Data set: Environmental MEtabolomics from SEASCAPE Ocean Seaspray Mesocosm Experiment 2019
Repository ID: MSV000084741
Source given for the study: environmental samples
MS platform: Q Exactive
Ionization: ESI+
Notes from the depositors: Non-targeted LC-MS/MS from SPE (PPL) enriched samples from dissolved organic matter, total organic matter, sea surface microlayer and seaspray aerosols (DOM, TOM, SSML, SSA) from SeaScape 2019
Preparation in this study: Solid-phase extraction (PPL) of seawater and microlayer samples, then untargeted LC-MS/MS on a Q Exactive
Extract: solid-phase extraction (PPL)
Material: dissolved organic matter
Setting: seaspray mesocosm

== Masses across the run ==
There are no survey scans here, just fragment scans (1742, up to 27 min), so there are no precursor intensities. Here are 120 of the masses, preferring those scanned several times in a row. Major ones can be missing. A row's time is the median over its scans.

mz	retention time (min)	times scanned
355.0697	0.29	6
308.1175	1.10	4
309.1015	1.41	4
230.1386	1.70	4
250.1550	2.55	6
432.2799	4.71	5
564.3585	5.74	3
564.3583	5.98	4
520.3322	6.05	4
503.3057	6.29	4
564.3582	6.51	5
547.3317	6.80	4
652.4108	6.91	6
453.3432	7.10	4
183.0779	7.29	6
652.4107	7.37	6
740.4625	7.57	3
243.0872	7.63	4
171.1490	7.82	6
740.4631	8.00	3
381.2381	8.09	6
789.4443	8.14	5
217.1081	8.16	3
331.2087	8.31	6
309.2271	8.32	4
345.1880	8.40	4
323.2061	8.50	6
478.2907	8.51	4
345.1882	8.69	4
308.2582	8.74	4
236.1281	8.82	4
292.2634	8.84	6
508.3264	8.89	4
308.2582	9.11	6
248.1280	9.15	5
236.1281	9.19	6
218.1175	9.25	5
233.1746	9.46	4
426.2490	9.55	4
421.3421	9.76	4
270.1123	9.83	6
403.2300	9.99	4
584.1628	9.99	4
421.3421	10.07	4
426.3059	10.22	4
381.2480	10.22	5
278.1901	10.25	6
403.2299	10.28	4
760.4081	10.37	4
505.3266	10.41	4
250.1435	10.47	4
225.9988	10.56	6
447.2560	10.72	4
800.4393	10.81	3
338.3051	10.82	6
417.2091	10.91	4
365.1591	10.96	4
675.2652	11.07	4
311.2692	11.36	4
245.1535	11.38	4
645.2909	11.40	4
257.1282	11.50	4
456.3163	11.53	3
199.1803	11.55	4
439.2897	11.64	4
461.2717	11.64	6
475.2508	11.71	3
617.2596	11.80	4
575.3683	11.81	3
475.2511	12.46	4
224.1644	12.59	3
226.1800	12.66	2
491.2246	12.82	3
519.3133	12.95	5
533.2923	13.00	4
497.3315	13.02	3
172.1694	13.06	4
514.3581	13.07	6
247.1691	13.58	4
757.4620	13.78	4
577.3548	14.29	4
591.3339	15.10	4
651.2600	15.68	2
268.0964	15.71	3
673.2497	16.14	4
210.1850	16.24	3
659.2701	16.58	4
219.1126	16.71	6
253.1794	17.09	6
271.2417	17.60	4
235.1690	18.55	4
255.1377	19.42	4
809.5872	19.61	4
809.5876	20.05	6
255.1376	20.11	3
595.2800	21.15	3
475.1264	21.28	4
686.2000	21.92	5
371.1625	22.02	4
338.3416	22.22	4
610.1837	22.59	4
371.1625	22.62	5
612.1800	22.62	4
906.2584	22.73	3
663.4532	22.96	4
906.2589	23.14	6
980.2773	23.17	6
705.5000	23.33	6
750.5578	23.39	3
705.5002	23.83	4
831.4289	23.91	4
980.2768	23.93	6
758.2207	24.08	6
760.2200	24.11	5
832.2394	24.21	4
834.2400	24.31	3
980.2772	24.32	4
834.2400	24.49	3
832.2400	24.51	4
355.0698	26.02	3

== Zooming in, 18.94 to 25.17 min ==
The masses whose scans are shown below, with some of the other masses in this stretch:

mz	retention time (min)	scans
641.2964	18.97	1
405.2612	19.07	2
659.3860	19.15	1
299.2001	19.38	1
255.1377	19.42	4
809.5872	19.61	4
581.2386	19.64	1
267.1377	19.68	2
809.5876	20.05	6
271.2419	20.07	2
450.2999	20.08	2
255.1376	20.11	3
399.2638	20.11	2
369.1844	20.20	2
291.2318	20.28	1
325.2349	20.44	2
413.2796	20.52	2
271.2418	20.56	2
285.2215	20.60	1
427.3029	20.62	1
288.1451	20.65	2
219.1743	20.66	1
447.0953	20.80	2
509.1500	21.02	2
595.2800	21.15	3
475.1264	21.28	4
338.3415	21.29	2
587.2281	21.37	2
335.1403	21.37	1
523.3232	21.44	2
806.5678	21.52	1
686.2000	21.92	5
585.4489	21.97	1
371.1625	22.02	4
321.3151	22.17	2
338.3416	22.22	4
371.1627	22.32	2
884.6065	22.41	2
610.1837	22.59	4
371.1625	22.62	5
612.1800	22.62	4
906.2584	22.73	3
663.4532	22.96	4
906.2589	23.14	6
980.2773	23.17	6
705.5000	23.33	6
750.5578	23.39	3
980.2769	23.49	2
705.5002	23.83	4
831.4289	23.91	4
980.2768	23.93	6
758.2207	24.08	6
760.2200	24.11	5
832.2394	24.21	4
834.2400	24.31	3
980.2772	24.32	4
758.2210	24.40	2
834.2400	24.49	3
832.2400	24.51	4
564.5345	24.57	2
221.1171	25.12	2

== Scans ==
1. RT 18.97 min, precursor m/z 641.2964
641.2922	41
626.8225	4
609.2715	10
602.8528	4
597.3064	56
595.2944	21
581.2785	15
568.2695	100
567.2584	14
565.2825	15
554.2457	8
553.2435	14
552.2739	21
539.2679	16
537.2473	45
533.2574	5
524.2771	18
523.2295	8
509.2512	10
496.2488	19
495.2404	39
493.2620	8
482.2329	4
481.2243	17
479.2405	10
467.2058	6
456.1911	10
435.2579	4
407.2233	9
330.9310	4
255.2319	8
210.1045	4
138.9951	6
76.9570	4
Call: Likely formula C36H40N4O7 ([M+H]+, ion C36H41N4O7+). (p = 0.93). Class: Tetrapyrroles and derivatives.
Chance of each structure for C36H40N4O7 [M+H]+: CCC1c2cc3[nH]c4c(c3C)C(=O)C(O)(C(=O)OC)c4c3nc(cc4[nH]c(cc(n2)C1C)c(C(C)=O)c4C)C(C)C3CCC(=O)OC 4% | CCC1=C(C)C2=CC3=NC(=C(C)C3=CO)C=C3NC(=C(CC(=O)OC)C4=NC(=CC1=N2)C(C)=C4C(=O)OC)C(CCC(=O)OC)C3C 3% | CCC1=C(C)C2=NC1=CC1=NC(=C(CC(=O)OC)C3=NC(=CC4=NC(=C2)C(C(C)O)=C4C)C(C)C3CCC(=O)OC)C(C(=O)O)=C1C (in silico) 3% | none of these 90%
Assigned peaks: 255.2319: C16H31O2+ | 407.2233: C27H27N4+ | 456.1911: C27H26N3O4+ (C9H15NO3 lost) | 482.2329: C31H32NO4+ (C5H9N3O3 lost) | 495.2404: C35H31N2O+ | 496.2488: C32H34NO4+ (C4H7N3O3 lost) | 537.2473: C32H33N4O4+ (C4H8O3 lost) | 552.2739: C35H38NO5+ (CH3N3O2 lost) | 553.2435: C32H33N4O5+ (C4H8O2 lost) | 567.2584: C33H35N4O5+ (C3H6O2 lost) | 568.2695: C35H38NO6+ (CH3N3O lost) | 597.3064: C35H41N4O5+ (CO2 lost) | 609.2715: C35H37N4O6+ (CH4O lost) | 641.2922: C36H41N4O7+ (precursor)

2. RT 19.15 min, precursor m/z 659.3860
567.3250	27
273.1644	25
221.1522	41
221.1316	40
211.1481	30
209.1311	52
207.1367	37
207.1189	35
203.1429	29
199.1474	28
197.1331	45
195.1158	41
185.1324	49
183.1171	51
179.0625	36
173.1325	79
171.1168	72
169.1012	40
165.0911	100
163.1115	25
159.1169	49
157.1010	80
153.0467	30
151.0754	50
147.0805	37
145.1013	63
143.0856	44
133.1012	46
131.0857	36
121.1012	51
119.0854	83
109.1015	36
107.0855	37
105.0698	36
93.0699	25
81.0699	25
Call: By mass alone: 173.1325 C13H17+, 171.1168 C13H15+, 169.1012 C13H13+, 165.0911 C10H13O2+, 163.1115 C11H15O+, 159.1169 C12H15+, 157.1010 C12H13+, 151.0754 C9H11O2+, 145.1013 C11H13+, 143.0856 C11H11+, 133.1012 C10H13+, 131.0857 C10H11+, 121.1012 C9H13+, 119.0854 C9H11+, 109.1015 C8H13+, 107.0855 C8H11+, 105.0698 C8H9+, 93.0699 C7H9+, 81.0699 C6H9+.

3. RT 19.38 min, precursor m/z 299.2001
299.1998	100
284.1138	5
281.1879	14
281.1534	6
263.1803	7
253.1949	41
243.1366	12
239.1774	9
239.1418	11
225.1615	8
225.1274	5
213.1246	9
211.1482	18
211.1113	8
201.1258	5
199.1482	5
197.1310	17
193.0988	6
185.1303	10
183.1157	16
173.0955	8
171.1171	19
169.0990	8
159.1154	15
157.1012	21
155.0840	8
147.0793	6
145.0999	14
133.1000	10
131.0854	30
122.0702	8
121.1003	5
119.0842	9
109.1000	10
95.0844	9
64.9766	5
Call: The ion is C20H27O2+. (p = 1.00).
Chance of each structure for C20H28O3 [M+H-H2O]+: CC(C)(O)c1ccc2c(c1)CCC1C(C)(C(=O)O)CCCC21C 10% | CC(C)c1ccc2c(c1)C(O)CC1C(C)(C(=O)O)CCCC21C 3% | none of these 87%
Assigned peaks: 95.0844: C7H11+ | 121.1003: C9H13+ (C11H14O2 lost) | 131.0854: C10H11+ (C10H16O2 lost) | 133.1000: C10H13+ (C10H14O2 lost) | 147.0793: C10H11O+ (C10H16O lost) | 157.1012: C12H13+ (C8H14O2 lost) | 171.1171: C13H15+ (C7H12O2 lost) | 173.0955: C12H13O+ (C8H14O lost) | 183.1157: C14H15+ (C6H12O2 lost) | 199.1482: C15H19+ (C5H8O2 lost) | 211.1113: C15H15O+ (C5H12O lost) | 211.1482: C16H19+ (C4H8O2 lost) | 225.1274: C16H17O+ (C4H10O lost) | 239.1418: C17H19O+ (C3H8O lost) | 243.1366: C16H19O2+ (C4H8 lost) | 253.1949: C19H25+ (CH2O2 lost) | 299.1998: C20H27O2+ (precursor)

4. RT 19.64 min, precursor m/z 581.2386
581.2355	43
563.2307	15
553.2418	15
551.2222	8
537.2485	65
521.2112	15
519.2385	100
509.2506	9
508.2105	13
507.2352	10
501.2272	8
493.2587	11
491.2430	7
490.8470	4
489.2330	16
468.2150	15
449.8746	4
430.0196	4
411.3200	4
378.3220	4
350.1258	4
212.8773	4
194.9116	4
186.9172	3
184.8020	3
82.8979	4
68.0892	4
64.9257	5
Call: C26H30FN10O5+ fits the precursor's mass; [M+H]+ of C26H29FN10O5. Structure not assigned.
Assigned peaks: 468.2150: C23H27FN7O3+ (C3H3N3O2 lost) | 489.2330: C25H29N8O3+ (CHFN2O2 lost) | 491.2430: C24H28FN10O+ (C2H2O4 lost) | 493.2587: C24H30FN10O+ (C2O4 lost) | 501.2272: C25H26FN10O+ (CH4O4 lost) | 507.2352: C24H28FN10O2+ (C2H2O3 lost) | 508.2105: C25H27FN7O4+ (CH3N3O lost) | 509.2506: C24H30FN10O2+ (C2O3 lost) | 519.2385: C25H28FN10O2+ (CH2O3 lost) | 521.2112: C24H27N9O5+• | 537.2485: C25H30FN10O3+ (CO2 lost) | 553.2418: C25H30FN10O4+ (CO lost) | 581.2355: C26H30FN10O5+ (precursor)

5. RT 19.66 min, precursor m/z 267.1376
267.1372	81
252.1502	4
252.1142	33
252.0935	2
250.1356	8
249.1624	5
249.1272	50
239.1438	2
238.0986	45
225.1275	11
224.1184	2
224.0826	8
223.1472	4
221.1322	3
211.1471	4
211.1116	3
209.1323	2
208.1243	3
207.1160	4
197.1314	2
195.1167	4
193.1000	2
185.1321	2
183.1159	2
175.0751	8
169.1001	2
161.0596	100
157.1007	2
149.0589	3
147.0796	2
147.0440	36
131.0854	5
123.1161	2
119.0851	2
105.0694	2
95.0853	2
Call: The ion is C18H19O2+. (p = 0.98).
Assigned peaks: 131.0854: C10H11+ (C8H8O2 lost) | 147.0440: C9H7O2+ (C9H12 lost) | 161.0596: C10H9O2+ (C8H10 lost) | 175.0751: C11H11O2+ (C7H8 lost) | 195.1167: C15H15+ (C3H4O2 lost) | 225.1275: C16H17O+ (C2H2O lost) | 238.0986: C16H14O2+• | 249.1272: C18H17O+ (H2O lost) | 252.1142: C17H16O2+• | 267.1372: C18H19O2+ (precursor)

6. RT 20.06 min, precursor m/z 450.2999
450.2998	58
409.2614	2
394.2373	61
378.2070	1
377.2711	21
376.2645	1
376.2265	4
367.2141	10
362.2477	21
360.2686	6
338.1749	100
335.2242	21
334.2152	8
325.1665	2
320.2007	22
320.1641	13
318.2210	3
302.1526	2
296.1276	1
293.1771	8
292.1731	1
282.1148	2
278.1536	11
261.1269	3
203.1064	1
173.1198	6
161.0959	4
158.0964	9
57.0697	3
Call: Likely formula C29H39NO3 ([M+H]+, ion C29H40NO3+). (p = 0.73).
Assigned peaks: 158.0964: C11H12N+ | 161.0959: C11H13O+ | 278.1536: C19H20NO+ (C10H20O2 lost) | 320.1641: C21H22NO2+ (C8H18O lost) | 320.2007: C22H26NO+ (C7H14O2 lost) | 334.2152: C23H28NO+ (C6H12O2 lost) | 335.2242: C23H29NO+• | 338.1749: C21H24NO3+ (C8H16 lost) | 360.2686: C26H34N+ (C3H6O3 lost) | 362.2477: C25H32NO+ (C4H8O2 lost) | 367.2141: C23H29NO3+• | 376.2265: C25H30NO2+ (C4H10O lost) | 377.2711: C26H35NO+• | 394.2373: C25H32NO3+ (C4H8 lost) | 450.2998: C29H40NO3+ (precursor)

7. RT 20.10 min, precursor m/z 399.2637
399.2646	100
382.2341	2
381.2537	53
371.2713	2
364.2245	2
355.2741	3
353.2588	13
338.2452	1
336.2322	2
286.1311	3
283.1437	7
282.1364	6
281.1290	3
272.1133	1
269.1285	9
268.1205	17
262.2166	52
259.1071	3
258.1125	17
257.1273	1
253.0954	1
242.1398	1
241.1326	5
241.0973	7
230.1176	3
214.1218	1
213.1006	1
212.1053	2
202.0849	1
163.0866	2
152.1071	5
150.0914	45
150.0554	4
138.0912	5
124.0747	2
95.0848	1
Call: Likely formula C24H34N2O3 ([M+H]+, ion C24H35N2O3+). (p = 0.88).
Assigned peaks: 138.0912: C8H12NO+ | 150.0554: C8H8NO2+ | 150.0914: C9H12NO+ | 152.1071: C9H14NO+ | 163.0866: C9H11N2O+ | 230.1176: C14H16NO2+ (C10H19NO lost) | 241.0973: C14H13N2O2+ (C10H22O lost) | 241.1326: C15H17N2O+ (C9H18O2 lost) | 258.1125: C15H16NO3+ (C9H19N lost) | 259.1071: C14H15N2O3+ (C10H20 lost) | 262.2166: C17H28NO+ (C7H7NO2 lost) | 268.1205: C16H16N2O2+• | 269.1285: C16H17N2O2+ (C8H18O lost) | 282.1364: C17H18N2O2+• | 283.1437: C17H19N2O2+ (C7H16O lost) | 353.2588: C23H33N2O+ (CH2O2 lost) | 355.2741: C23H35N2O+ (CO2 lost) | 381.2537: C24H33N2O2+ (H2O lost) | 399.2646: C24H35N2O3+ (precursor)

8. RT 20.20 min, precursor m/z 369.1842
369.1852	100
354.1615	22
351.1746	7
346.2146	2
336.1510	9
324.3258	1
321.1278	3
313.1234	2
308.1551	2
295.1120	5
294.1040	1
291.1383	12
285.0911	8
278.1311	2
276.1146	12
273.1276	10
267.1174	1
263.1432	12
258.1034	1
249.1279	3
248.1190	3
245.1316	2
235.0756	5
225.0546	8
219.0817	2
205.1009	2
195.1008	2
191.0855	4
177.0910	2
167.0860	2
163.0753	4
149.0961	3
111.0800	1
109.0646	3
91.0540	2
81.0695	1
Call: Ion formula probably C26H25O2+. (p = 0.79).
Assigned peaks: 81.0695: C6H9+ | 91.0540: C7H7+ | 109.0646: C7H9O+ | 111.0800: C7H11O+ | 149.0961: C10H13O+ | 163.0753: C10H11O2+ | 167.0860: C13H11+ | 177.0910: C11H13O2+ (C15H12 lost) | 191.0855: C15H11+ (C11H14O2 lost) | 205.1009: C16H13+ (C10H12O2 lost) | 235.0756: C16H11O2+ (C10H14 lost) | 245.1316: C19H17+ (C7H8O2 lost) | 248.1190: C18H16O+• | 249.1279: C18H17O+ (C8H8O lost) | 263.1432: C19H19O+ (C7H6O lost) | 273.1276: C20H17O+ (C6H8O lost) | 276.1146: C19H16O2+• | 285.0911: C20H13O2+ (C6H12 lost) | 291.1383: C20H19O2+ (C6H6 lost) | 295.1120: C22H15O+ (C4H10O lost) | 321.1278: C24H17O+ | 336.1510: C25H20O+• | 351.1746: C26H23O+ (H2O lost) | 354.1615: C25H22O2+• | 369.1852: C26H25O2+ (precursor)

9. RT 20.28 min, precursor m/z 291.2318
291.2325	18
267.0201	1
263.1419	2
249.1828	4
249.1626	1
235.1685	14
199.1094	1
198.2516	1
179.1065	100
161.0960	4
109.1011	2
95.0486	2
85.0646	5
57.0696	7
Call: The ion is C19H31O2+. (p = 1.00).
Assigned peaks: 57.0696: C4H9+ | 85.0646: C5H9O+ | 179.1065: C11H15O2+ (C8H16 lost) | 235.1685: C15H23O2+ (C4H8 lost) | 291.2325: C19H31O2+ (precursor)

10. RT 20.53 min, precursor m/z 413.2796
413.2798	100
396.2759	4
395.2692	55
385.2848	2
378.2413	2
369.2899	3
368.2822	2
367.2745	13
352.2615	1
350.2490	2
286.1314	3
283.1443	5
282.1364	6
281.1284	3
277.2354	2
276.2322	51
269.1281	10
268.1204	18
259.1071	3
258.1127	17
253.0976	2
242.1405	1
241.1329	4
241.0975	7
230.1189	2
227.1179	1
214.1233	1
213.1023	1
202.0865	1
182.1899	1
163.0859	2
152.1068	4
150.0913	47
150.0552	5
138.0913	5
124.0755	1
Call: Likely formula C25H36N2O3 ([M+H]+, ion C25H37N2O3+). (p = 0.86).
Assigned peaks: 138.0913: C8H12NO+ | 150.0552: C8H8NO2+ | 150.0913: C9H12NO+ | 152.1068: C9H14NO+ | 163.0859: C9H11N2O+ | 241.0975: C14H13N2O2+ (C11H24O lost) | 241.1329: C15H17N2O+ (C10H20O2 lost) | 258.1127: C15H16NO3+ (C10H21N lost) | 259.1071: C14H15N2O3+ (C11H22 lost) | 268.1204: C16H16N2O2+• | 269.1281: C16H17N2O2+ (C9H20O lost) | 276.2322: C18H30NO+ (C7H7NO2 lost) | 282.1364: C17H18N2O2+• | 283.1443: C17H19N2O2+ (C8H18O lost) | 367.2745: C24H35N2O+ (CH2O2 lost) | 369.2899: C24H37N2O+ (CO2 lost) | 395.2692: C25H35N2O2+ (H2O lost) | 413.2798: C25H37N2O3+ (precursor)

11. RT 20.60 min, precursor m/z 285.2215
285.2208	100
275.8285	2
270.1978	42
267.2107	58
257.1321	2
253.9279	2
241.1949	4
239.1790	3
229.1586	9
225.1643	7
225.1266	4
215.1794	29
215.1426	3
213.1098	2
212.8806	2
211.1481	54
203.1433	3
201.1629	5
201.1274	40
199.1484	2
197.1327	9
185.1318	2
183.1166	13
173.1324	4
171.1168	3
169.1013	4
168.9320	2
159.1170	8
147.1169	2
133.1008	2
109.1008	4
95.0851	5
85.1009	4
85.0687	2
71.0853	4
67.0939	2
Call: The ion is C20H29O+. (p = 1.00).
Assigned peaks: 71.0853: C5H11+ | 85.1009: C6H13+ | 95.0851: C7H11+ (C13H18O lost) | 109.1008: C8H13+ (C12H16O lost) | 159.1170: C12H15+ (C8H14O lost) | 169.1013: C13H13+ (C7H16O lost) | 171.1168: C13H15+ (C7H14O lost) | 173.1324: C13H17+ (C7H12O lost) | 183.1166: C14H15+ (C6H14O lost) | 197.1327: C15H17+ (C5H12O lost) | 201.1274: C14H17O+ (C6H12 lost) | 201.1629: C15H21+ (C5H8O lost) | 203.1433: C14H19O+ (C6H10 lost) | 211.1481: C16H19+ (C4H10O lost) | 215.1426: C15H19O+ (C5H10 lost) | 215.1794: C16H23+ (C4H6O lost) | 225.1643: C17H21+ (C3H8O lost) | 229.1586: C16H21O+ (C4H8 lost) | 239.1790: C18H23+ (C2H6O lost) | 241.1949: C18H25+ (C2H4O lost) | 267.2107: C20H27+ (H2O lost) | 270.1978: C19H26O+• | 285.2208: C20H29O+ (precursor)

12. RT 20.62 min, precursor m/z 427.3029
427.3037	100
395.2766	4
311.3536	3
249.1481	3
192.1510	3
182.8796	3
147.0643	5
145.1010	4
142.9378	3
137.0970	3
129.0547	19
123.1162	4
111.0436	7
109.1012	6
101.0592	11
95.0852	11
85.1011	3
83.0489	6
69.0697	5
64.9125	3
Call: Ion formula probably C22H44NaO6+. This scan alone may not settle the call. (p = 0.79).
Chance of each structure for C22H44O6 [M+Na]+: 2-hexadecoxy-6-(hydroxymethyl)oxane-3,4,5-triol, CCCCCCCCCCCCCCCCOC1OC(CO)C(O)C(O)C1O 10% | none of these 90%
Assigned peaks: 69.0697: C5H9+ | 83.0489: C5H7O+ | 85.1011: C6H13+ | 95.0852: C7H11+ | 101.0592: C5H9O2+ | 109.1012: C8H13+ | 111.0436: C6H7O2+ | 123.1162: C9H15+ | 129.0547: C6H9O3+ | 145.1010: C11H13+ | 147.0643: C6H11O4+ | 192.1510: C13H20O+• | 395.2766: C21H40NaO5+ (CH4O lost) | 427.3037: C22H44NaO6+ (precursor)

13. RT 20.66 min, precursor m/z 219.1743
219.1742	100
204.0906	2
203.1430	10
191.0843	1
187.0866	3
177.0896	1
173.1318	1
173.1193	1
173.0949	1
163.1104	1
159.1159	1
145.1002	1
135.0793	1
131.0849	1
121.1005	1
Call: The ion is C15H23O+. (p = 0.98).
Chance of each structure for C15H22O [M+H]+: Cedrenone, CC1=CC(=O)C23CC1C(C)(C)C2CCC3C 13% | C=C(C)C1C2CC(C)(C2=O)C2CCC(C)C12 9% | none of these 78%
Assigned peaks: 121.1005: C9H13+ (C6H10O lost) | 131.0849: C10H11+ (C5H12O lost) | 135.0793: C9H11O+ (C6H12 lost) | 145.1002: C11H13+ (C4H10O lost) | 159.1159: C12H15+ (C3H8O lost) | 163.1104: C11H15O+ (C4H8 lost) | 173.1318: C13H17+ (C2H6O lost) | 203.1430: C14H19O+ (CH4 lost) | 219.1742: C15H23O+ (precursor)

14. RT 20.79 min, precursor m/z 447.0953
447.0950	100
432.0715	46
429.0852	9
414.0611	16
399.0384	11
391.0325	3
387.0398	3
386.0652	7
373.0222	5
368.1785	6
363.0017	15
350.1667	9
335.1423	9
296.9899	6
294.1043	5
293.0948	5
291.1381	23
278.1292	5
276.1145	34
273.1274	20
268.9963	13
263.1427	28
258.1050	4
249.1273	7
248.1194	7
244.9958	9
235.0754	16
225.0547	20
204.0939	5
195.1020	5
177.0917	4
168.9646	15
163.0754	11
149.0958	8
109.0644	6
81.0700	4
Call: Likely formula C26H23BrO2 ([M+H]+, ion C26H24BrO2+). (p = 0.93).
Assigned peaks: 81.0700: C6H9+ | 109.0644: C7H9O+ | 149.0958: C10H13O+ | 163.0754: C10H11O2+ | 168.9646: C7H6Br+ | 204.0939: C16H12+• | 235.0754: C16H11O2+ | 244.9958: C13H10Br+ | 248.1194: C18H16O+• | 249.1273: C18H17O+ (C8H7BrO lost) | 263.1427: C19H19O+ (C7H5BrO lost) | 268.9963: C15H10Br+ (C11H14O2 lost) | 273.1274: C20H17O+ (C6H7BrO lost) | 276.1145: C19H16O2+• | 278.1292: C19H18O2+• | 291.1381: C20H19O2+ (C6H5Br lost) | 294.1043: C22H14O+• | 296.9899: C16H10BrO+ (C10H14O lost) | 335.1423: C25H19O+ | 350.1667: C26H22O+• | 363.0017: C20H12BrO2+ (C6H12 lost) | 373.0222: C22H14BrO+ (C4H10O lost) | 386.0652: C24H19Br+• | 391.0325: C22H16BrO2+ (C4H8 lost) | 399.0384: C24H16BrO+ | 414.0611: C25H19BrO+• | 429.0852: C26H22BrO+ (H2O lost) | 432.0715: C25H21BrO2+• | 447.0950: C26H24BrO2+ (precursor)

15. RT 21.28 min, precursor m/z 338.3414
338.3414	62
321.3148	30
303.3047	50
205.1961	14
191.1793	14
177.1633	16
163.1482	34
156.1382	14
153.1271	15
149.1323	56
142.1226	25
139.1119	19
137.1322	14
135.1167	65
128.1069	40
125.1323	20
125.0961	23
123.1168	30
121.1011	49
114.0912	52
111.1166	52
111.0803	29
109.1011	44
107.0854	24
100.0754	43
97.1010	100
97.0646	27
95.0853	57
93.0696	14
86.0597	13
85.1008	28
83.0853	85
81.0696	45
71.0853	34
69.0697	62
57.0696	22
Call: C22H43NO, seen as [M+H]+: FA 22:1 amide. Belongs to fatty acid amide.
Assigned peaks: 57.0696: C4H9+ | 69.0697: C5H9+ | 71.0853: C5H11+ | 81.0696: C6H9+ | 83.0853: C6H11+ | 85.1008: C6H13+ | 86.0597: C4H8NO+ | 93.0696: C7H9+ | 95.0853: C7H11+ | 97.0646: C6H9O+ | 97.1010: C7H13+ | 100.0754: C5H10NO+ | 107.0854: C8H11+ | 109.1011: C8H13+ | 111.0803: C7H11O+ | 111.1166: C8H15+ | 114.0912: C6H12NO+ | 121.1011: C9H13+ | 123.1168: C9H15+ | 125.0961: C8H13O+ | 125.1323: C9H17+ | 128.1069: C7H14NO+ | 135.1167: C10H15+ | 137.1322: C10H17+ | 139.1119: C9H15O+ (C13H29N lost) | 142.1226: C8H16NO+ (C14H28 lost) | 149.1323: C11H17+ | 153.1271: C10H17O+ (C12H27N lost) | 156.1382: C9H18NO+ (C13H26 lost) | 163.1482: C12H19+ | 177.1633: C13H21+ | 303.3047: C22H39+ (H2O + NH3 lost) | 321.3148: C22H41O+ (NH3 lost) | 338.3414: C22H44NO+ (precursor)

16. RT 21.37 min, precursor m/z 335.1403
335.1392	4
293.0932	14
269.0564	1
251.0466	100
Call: Likely formula C18H23O4P ([M+H]+, ion C18H24O4P+). (p = 0.98). Class: Organic phosphoric acids and derivatives.
Chance of each structure for C18H23O4P [M+H]+: bis(2-propan-2-ylphenyl) hydrogen phosphate, CC(C)c1ccccc1OP(=O)(O)Oc1ccccc1C(C)C 6% | bis(4-propan-2-ylphenyl) hydrogen phosphate, CC(C)c1ccc(OP(=O)(O)Oc2ccc(C(C)C)cc2)cc1 6% | bis(3-propan-2-ylphenyl) hydrogen phosphate, CC(C)c1cccc(OP(=O)(O)Oc2cccc(C(C)C)c2)c1 6% | none of these 82%
Assigned peaks: 251.0466: C12H12O4P+ (C6H12 lost) | 293.0932: C15H18O4P+ (C3H6 lost) | 335.1392: C18H24O4P+ (precursor)

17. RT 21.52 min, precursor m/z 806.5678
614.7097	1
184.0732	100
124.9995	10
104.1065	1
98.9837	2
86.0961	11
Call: Level 3: PC 38:6 | C46H80NO8P | [M+H]+.
Assigned peaks: 86.0961: C5H12N+ | 124.9995: C2H6O4P+ | 184.0732: C5H15NO4P+

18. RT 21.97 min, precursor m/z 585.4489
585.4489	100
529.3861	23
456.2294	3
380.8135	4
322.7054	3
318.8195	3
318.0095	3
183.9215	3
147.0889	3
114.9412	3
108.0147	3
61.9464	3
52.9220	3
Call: The ion is C35H62NaO5+. Another ion of the same compound would help confirm this.

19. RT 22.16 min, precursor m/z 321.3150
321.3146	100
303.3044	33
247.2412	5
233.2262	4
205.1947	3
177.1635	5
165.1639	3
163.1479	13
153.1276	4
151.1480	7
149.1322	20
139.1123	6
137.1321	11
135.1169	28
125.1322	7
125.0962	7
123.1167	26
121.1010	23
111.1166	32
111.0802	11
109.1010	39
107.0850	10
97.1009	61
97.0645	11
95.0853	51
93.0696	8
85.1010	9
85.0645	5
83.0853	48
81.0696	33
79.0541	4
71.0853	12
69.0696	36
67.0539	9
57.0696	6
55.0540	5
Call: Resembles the [M+H-H2O]+ spectrum of FA 18:1 (m/z 265.2526); the precursor differs by +C4H8. That gives C22H41O+. Likely change: C4H8 more (longer chain).
Assigned peaks: 55.0540: C4H7+ | 57.0696: C4H9+ | 67.0539: C5H7+ | 69.0696: C5H9+ | 71.0853: C5H11+ | 79.0541: C6H7+ | 81.0696: C6H9+ | 83.0853: C6H11+ | 85.0645: C5H9O+ | 85.1010: C6H13+ | 93.0696: C7H9+ | 95.0853: C7H11+ | 97.0645: C6H9O+ | 97.1009: C7H13+ | 107.0850: C8H11+ | 109.1010: C8H13+ | 111.0802: C7H11O+ | 111.1166: C8H15+ | 121.1010: C9H13+ | 123.1167: C9H15+ (C13H26O lost) | 125.0962: C8H13O+ (C14H28 lost) | 125.1322: C9H17+ (C13H24O lost) | 135.1169: C10H15+ (C12H26O lost) | 137.1321: C10H17+ (C12H24O lost) | 139.1123: C9H15O+ (C13H26 lost) | 149.1322: C11H17+ (C11H24O lost) | 151.1480: C11H19+ (C11H22O lost) | 153.1276: C10H17O+ (C12H24 lost) | 163.1479: C12H19+ (C10H22O lost) | 165.1639: C12H21+ (C10H20O lost) | 177.1635: C13H21+ (C9H20O lost) | 205.1947: C15H25+ (C7H16O lost) | 233.2262: C17H29+ (C5H12O lost) | 247.2412: C18H31+ (C4H10O lost) | 303.3044: C22H39+ (H2O lost) | 321.3146: C22H41O+ (precursor)

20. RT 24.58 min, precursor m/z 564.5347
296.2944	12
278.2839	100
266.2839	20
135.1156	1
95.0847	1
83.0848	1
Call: Likely formula C36H69NO3 ([M+H]+, ion C36H70NO3+). (p = 0.96). Class: Sphingolipids.
Assigned peaks: 266.2839: C18H36N+ | 278.2839: C19H36N+ | 296.2944: C19H38NO+

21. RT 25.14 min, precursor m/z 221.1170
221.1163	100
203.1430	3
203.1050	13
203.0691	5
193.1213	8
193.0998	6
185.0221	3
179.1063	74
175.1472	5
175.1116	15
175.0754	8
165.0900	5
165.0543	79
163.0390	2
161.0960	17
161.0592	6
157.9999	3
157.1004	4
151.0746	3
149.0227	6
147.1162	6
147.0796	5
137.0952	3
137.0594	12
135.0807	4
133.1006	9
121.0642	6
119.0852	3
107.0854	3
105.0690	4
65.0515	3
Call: The ion is C13H17O3+. (p = 1.00).
Assigned peaks: 105.0690: C8H9+ (C5H8O3 lost) | 121.0642: C8H9O+ (C5H8O2 lost) | 133.1006: C10H13+ (C3H4O3 lost) | 135.0807: C9H11O+ (C4H6O2 lost) | 137.0594: C8H9O2+ (C5H8O lost) | 147.0796: C10H11O+ (C3H6O2 lost) | 147.1162: C11H15+ (C2H2O3 lost) | 149.0227: C8H5O3+ (C5H12 lost) | 157.1004: C12H13+ (CH2O2 + H2O lost) | 161.0592: C10H9O2+ (C3H8O lost) | 161.0960: C11H13O+ (C2H4O2 lost) | 165.0543: C9H9O3+ (C4H8 lost) | 165.0900: C10H13O2+ (C3H4O lost) | 175.0754: C11H11O2+ (C2H6O lost) | 175.1116: C12H15O+ (CH2O2 lost) | 179.1063: C11H15O2+ (C2H2O lost) | 193.1213: C12H17O2+ (CO lost) | 221.1163: C13H17O3+ (precursor)

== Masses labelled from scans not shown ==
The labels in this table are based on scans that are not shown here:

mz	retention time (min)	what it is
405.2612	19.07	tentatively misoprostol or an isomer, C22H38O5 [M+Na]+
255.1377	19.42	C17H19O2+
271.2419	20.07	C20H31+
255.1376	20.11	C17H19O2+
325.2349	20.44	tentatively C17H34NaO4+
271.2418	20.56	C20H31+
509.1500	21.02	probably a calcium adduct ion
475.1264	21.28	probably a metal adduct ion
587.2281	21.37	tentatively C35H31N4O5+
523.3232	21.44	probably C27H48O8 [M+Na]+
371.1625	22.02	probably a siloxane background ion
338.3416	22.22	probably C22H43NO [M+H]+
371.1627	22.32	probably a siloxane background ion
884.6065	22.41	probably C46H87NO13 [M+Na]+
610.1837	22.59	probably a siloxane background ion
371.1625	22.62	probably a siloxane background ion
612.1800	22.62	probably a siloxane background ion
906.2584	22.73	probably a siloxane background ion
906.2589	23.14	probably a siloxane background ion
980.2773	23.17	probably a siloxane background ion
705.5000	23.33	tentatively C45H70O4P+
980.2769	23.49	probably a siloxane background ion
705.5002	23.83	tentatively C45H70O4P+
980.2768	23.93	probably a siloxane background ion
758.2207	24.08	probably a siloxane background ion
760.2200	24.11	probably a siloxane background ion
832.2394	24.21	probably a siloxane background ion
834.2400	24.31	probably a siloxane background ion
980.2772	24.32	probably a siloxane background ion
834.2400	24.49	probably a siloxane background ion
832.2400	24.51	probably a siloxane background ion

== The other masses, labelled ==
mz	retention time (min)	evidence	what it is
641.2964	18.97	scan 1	probably C36H40N4O7 [M+H]+
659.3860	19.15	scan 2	unlabelled
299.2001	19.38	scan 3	C20H27O2+
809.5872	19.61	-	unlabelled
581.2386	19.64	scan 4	probably C26H29FN10O5 [M+H]+
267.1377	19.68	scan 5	C18H19O2+
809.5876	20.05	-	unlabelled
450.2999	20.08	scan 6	probably C29H39NO3 [M+H]+
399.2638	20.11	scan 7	probably C24H34N2O3 [M+H]+
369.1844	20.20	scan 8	tentatively C26H25O2+
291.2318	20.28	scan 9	C19H31O2+
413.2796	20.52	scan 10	probably C25H36N2O3 [M+H]+
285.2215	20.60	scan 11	C20H29O+
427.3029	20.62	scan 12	tentatively C22H44NaO6+
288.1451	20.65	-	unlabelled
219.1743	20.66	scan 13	C15H23O+
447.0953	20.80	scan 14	probably C26H23BrO2 [M+H]+
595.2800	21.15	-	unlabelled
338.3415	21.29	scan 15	putatively FA 22:1 amide, C22H43NO [M+H]+, usually a lab contaminant
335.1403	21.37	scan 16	probably C18H23O4P [M+H]+
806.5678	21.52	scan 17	PC 38:6, C46H80NO8P [M+H]+
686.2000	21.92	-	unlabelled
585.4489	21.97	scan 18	probably C35H62NaO5+
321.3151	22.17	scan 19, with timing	probably [M+H-NH3]+ of the molecule that gives 338.3416 (C22H43NO)
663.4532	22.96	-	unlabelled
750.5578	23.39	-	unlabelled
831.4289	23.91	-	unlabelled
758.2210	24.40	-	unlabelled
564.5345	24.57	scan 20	probably C36H69NO3 [M+H]+
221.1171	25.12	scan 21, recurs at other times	C13H17O3+ (perhaps background, or a peak's tail)

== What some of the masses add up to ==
- At 22.22 min, 2 masses probably come from one molecule, C22H43NO: 338.3416 [M+H]+ and 321.3151 [M+H-NH3]+.